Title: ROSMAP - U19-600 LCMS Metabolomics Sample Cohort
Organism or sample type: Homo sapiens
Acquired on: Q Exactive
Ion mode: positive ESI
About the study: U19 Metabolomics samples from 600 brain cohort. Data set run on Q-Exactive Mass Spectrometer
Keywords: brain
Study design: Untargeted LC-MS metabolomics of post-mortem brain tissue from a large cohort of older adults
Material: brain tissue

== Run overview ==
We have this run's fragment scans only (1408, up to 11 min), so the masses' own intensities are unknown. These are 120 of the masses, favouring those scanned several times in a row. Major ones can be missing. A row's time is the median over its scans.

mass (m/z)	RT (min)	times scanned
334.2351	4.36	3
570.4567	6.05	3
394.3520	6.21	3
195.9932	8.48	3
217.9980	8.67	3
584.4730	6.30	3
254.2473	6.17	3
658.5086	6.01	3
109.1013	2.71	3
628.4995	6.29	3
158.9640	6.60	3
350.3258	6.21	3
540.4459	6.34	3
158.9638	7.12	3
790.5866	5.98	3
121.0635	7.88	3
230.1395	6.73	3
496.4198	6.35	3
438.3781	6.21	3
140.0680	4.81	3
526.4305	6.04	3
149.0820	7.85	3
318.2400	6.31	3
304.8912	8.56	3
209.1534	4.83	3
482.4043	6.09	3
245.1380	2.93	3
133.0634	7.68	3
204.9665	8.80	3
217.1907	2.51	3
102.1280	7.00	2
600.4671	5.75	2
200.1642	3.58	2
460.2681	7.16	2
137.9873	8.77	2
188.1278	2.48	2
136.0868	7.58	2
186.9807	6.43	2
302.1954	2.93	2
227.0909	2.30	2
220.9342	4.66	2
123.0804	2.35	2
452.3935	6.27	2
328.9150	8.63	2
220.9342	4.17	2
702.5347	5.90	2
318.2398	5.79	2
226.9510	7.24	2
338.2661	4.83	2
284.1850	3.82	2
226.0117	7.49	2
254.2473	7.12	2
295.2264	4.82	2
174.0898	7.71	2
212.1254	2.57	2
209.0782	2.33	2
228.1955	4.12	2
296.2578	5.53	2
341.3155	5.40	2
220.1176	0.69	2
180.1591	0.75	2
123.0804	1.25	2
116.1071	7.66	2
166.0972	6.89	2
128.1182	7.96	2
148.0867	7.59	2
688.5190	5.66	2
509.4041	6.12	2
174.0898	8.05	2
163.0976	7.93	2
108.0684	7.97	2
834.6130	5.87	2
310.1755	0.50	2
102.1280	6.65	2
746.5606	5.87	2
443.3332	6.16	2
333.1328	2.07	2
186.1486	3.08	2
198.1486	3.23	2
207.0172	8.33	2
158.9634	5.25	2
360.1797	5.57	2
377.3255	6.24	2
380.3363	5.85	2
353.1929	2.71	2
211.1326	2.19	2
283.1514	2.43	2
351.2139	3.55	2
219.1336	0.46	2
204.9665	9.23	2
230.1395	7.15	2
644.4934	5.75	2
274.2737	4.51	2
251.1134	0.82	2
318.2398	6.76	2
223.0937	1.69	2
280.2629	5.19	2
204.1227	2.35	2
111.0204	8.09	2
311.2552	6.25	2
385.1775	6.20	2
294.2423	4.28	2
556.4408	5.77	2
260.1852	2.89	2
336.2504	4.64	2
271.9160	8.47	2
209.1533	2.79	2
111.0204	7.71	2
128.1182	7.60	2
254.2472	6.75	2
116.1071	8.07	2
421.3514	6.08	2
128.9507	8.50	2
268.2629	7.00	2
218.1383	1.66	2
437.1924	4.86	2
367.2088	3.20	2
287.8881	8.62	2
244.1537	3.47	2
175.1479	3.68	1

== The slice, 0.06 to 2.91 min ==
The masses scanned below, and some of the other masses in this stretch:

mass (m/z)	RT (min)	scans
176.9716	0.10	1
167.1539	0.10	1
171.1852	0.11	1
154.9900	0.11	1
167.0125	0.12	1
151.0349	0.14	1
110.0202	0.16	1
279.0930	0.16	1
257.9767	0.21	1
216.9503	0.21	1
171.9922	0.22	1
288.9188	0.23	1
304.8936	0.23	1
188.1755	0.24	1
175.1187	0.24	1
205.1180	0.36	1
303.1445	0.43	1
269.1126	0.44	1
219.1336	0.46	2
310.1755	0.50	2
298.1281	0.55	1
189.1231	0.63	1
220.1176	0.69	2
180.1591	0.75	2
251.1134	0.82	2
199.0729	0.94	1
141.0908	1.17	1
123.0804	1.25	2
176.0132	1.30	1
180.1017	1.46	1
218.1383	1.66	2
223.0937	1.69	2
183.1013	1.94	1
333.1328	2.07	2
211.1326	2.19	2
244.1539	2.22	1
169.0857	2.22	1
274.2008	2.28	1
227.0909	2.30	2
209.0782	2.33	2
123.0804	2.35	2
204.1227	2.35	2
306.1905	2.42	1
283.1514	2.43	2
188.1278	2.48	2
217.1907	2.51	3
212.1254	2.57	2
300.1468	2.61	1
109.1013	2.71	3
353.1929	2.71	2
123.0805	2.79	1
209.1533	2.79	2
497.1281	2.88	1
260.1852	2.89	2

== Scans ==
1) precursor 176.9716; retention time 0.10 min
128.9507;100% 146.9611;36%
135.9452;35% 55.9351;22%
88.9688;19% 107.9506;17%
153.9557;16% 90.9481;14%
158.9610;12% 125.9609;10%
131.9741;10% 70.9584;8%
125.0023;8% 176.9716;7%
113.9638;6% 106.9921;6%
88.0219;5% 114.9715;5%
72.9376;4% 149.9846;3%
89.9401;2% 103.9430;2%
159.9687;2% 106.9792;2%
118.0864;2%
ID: Reads as inorganic or metal-containing ion.

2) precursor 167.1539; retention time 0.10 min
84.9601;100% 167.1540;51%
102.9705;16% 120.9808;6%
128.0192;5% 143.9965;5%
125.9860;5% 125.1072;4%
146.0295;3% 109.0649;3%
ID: Tentative composition C10H19N2+. The call may need more than this one scan. Some main peaks are unassigned, so the spectrum may be mixed.

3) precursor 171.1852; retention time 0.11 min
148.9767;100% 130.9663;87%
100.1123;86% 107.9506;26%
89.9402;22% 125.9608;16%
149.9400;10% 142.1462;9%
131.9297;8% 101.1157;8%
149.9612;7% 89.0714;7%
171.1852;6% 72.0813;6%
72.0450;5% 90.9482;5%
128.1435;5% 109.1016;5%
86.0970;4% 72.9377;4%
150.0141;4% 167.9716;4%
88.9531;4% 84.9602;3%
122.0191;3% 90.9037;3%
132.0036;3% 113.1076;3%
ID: The ion is C10H23N2+. This scan alone may not settle the call. Some main peaks are unassigned, so the spectrum may be mixed.

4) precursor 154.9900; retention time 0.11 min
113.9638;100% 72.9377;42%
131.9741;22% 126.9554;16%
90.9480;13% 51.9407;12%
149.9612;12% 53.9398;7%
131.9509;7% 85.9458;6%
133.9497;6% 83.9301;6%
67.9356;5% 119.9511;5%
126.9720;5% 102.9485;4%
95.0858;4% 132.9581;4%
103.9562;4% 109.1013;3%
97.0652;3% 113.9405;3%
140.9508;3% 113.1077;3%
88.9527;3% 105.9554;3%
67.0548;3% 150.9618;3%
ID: Reads as inorganic or metal-containing ion.

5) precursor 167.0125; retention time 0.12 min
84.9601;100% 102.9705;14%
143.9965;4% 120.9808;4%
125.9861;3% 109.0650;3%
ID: Reads as inorganic or metal-containing ion.

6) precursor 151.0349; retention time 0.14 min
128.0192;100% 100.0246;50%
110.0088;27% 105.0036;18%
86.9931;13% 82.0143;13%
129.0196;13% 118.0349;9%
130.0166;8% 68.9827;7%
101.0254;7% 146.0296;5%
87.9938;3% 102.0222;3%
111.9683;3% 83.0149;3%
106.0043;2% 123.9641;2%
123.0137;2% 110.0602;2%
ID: Reads as magnesium adduct ion (MgC5H7N2O2+).

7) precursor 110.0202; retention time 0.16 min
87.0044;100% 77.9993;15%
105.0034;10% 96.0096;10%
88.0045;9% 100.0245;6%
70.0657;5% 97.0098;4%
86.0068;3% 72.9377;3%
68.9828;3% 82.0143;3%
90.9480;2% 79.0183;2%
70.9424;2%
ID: Reads as inorganic or metal-containing ion. This scan alone may not settle the call.

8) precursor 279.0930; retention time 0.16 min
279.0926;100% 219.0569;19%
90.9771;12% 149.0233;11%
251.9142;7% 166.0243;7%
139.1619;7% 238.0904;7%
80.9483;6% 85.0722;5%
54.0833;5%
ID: Tentative composition C18H16OP+. This scan alone may not settle the call.

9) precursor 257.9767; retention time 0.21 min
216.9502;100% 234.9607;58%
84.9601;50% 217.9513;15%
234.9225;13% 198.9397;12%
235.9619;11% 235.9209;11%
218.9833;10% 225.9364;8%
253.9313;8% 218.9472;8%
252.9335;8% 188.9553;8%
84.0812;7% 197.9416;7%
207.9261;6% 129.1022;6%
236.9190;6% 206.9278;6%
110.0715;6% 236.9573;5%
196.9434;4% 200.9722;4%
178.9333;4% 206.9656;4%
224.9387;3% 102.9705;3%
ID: Reads as inorganic or metal-containing ion.

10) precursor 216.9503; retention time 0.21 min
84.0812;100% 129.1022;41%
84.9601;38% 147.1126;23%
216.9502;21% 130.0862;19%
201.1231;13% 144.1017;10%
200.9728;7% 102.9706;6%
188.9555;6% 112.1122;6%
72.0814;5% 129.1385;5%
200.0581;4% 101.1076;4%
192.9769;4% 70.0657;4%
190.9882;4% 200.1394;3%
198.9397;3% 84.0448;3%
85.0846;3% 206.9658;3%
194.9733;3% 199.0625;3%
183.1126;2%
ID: No annotation.

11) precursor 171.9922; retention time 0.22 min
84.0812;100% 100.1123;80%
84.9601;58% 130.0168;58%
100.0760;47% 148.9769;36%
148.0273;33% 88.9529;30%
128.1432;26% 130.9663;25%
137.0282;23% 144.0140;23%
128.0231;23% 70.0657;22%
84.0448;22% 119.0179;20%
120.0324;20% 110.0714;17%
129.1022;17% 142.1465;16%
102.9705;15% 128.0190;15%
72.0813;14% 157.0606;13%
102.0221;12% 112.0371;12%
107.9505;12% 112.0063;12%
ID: Reads as inorganic or metal-containing ion. This scan alone may not settle the call.

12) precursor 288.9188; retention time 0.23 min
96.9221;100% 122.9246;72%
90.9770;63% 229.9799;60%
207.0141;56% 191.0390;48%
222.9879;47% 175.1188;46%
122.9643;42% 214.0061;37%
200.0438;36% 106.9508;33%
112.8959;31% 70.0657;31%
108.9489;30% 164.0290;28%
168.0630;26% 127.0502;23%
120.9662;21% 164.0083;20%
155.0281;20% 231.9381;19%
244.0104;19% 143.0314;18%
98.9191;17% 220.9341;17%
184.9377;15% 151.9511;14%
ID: Reads as inorganic or metal-containing ion.

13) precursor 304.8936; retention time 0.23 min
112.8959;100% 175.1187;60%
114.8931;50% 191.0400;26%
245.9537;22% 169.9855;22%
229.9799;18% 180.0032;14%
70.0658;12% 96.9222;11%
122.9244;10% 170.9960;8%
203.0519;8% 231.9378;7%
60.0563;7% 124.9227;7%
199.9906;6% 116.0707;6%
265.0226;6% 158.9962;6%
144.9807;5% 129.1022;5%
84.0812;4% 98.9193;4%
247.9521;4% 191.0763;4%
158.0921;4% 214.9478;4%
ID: Reads as inorganic or metal-containing ion. This scan alone may not settle the call.

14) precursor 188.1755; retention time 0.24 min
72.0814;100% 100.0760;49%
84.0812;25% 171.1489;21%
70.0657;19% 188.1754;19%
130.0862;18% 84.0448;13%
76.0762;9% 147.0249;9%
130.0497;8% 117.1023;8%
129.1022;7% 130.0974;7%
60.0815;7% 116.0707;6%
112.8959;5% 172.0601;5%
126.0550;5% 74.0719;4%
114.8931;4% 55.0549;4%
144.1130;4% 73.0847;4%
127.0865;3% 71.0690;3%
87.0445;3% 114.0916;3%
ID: Neutral losses: NH3 to 171.1489. Fragment formulas: 171.1489 C9H19N2O+, 100.0760 C5H10NO+, 84.0812 C5H10N+, 84.0448 C4H6NO+, 72.0814 C4H10N+, 70.0657 C4H8N+. [M+H]+ of C9H21N3O, probably N1-Acetylspermidine, CC(=O)NCCCNCCCCN.
Possible structures for C9H21N3O [M+H]+ (probability):
- N1-Acetylspermidine, CC(=O)NCCCNCCCCN, p=77%
- N8-Acetylspermidine, CC(=O)NCCCCNCCCN, p=3%
- other, p=20%

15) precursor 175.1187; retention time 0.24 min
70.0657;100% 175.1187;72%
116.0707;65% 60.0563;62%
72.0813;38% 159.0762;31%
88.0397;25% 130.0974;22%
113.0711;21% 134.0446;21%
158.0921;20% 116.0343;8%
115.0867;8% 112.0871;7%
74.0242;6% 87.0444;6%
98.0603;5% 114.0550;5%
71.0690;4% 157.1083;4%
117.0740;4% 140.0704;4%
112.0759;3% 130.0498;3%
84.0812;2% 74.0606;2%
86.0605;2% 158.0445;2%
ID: Neutral losses: NH3 to 158.0921, CH3NO to 130.0974. Peaks explained: 116.0707 C5H10NO2+, 88.0397 C3H6NO2+, 72.0813 C4H10N+, 70.0657 C4H8N+. [M+H]+ of C6H14N4O2, probably Arginine, NC(N)=NCCCC(N)C(=O)O. Likely class: Carboxylic acids and derivatives.
Possible structures for C6H14N4O2 [M+H]+ (probability):
- Arginine, NC(N)=NCCCC(N)C(=O)O, p=80%
- other, p=20%

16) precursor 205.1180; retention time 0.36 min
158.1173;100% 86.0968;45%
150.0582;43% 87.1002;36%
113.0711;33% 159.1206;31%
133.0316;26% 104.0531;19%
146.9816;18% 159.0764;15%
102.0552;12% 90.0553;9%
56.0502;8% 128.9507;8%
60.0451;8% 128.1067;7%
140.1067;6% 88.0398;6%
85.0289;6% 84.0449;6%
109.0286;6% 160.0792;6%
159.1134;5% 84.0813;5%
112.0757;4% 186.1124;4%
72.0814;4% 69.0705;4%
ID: Neutral losses: C2H6O to 159.0764. Peaks explained: 159.0764 C6H11N2O3+, 113.0711 C5H9N2O+, 102.0552 C4H8NO2+, 86.0968 C5H12N+. C8H17N2O4+; most likely C8H16N2O4 as [M+H]+. No structure assigned.

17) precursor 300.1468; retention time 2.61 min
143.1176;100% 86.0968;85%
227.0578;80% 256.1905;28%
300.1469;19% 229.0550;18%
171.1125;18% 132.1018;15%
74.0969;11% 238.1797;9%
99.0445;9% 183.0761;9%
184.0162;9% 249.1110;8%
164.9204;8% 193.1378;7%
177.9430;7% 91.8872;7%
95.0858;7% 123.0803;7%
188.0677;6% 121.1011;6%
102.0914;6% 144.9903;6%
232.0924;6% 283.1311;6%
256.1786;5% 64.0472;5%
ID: Peaks explained: 227.0578 C10H12ClN2O2+, 171.1125 C8H15N2O2+, 143.1176 C7H15N2O+, 132.1018 C6H14NO2+, 86.0968 C5H12N+, 74.0969 C4H12N+. [M+H]+ of C14H22ClN3O2; best candidate, uncertain: Metoclopramide, CCN(CC)CCNC(=O)c1cc(Cl)c(N)cc1OC.
Possible structures for C14H22ClN3O2 [M+H]+ (probability):
- Metoclopramide, CCN(CC)CCNC(=O)c1cc(Cl)c(N)cc1OC, p=56%
- other, p=44%

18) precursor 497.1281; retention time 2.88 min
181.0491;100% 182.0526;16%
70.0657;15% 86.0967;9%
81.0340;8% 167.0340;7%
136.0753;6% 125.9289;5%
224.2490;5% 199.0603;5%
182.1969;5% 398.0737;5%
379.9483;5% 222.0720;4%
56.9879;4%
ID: Fragments with one fitting formula: 136.0753 C8H10NO+, 86.0967 C5H12N+.

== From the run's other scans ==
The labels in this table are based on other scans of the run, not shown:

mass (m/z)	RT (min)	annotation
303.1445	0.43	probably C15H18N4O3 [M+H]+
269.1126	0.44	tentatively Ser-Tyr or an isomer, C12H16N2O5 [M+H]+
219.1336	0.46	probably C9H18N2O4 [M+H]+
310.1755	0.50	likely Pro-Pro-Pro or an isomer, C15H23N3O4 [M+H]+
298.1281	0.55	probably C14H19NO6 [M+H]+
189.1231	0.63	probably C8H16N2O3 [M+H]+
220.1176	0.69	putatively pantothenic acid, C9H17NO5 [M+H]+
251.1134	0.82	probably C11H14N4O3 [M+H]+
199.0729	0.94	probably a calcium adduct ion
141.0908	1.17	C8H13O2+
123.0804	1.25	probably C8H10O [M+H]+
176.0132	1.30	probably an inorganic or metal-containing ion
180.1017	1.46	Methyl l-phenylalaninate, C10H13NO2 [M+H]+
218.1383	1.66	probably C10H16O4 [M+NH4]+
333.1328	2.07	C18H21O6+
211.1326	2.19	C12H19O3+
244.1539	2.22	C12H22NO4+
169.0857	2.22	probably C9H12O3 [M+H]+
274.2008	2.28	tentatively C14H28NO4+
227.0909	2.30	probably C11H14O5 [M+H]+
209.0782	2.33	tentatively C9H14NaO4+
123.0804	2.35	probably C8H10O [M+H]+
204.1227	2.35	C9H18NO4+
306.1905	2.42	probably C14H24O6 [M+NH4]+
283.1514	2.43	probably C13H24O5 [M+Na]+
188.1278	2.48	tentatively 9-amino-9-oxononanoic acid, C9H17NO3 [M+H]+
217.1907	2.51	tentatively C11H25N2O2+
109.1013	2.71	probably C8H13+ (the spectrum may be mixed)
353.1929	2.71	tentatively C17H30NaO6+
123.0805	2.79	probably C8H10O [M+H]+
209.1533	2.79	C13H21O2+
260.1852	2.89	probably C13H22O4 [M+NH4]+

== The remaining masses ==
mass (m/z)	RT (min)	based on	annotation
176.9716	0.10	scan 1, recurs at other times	probably an inorganic or metal-containing ion (perhaps background, or a peak's tail)
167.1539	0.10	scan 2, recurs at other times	tentatively C10H19N2+ (the spectrum may be mixed) (perhaps background, or a peak's tail)
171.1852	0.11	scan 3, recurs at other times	probably C10H23N2+ (the spectrum may be mixed) (perhaps background, or a peak's tail)
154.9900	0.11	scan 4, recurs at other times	probably an inorganic or metal-containing ion (perhaps background, or a peak's tail)
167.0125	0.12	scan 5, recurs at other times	probably an inorganic or metal-containing ion (perhaps background, or a peak's tail)
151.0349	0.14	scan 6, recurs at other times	probably a magnesium adduct ion (perhaps background, or a peak's tail)
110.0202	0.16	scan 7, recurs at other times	probably an inorganic or metal-containing ion (perhaps background, or a peak's tail)
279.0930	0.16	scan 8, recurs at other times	tentatively C18H16OP+ (perhaps background, or a peak's tail)
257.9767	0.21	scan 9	probably an inorganic or metal-containing ion
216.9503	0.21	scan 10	not assigned
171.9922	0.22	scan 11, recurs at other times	probably an inorganic or metal-containing ion (perhaps background, or a peak's tail)
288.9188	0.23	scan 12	probably an inorganic or metal-containing ion
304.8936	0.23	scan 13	probably an inorganic or metal-containing ion
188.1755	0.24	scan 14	likely N1-Acetylspermidine, C9H21N3O [M+H]+
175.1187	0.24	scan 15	likely Arginine, C6H14N4O2 [M+H]+
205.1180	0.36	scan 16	probably C8H16N2O4 [M+H]+
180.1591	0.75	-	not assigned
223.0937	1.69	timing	probably [M+Na]+ of the molecule that gives 218.1383 (C10H16O4)
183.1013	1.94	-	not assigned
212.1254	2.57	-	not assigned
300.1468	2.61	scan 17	tentatively Metoclopramide, C14H22ClN3O2 [M+H]+
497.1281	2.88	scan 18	not assigned

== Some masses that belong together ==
- At 1.66 min, 2 masses probably come from one molecule, C10H16O4: 218.1383 [M+NH4]+ and 223.0937 [M+Na]+.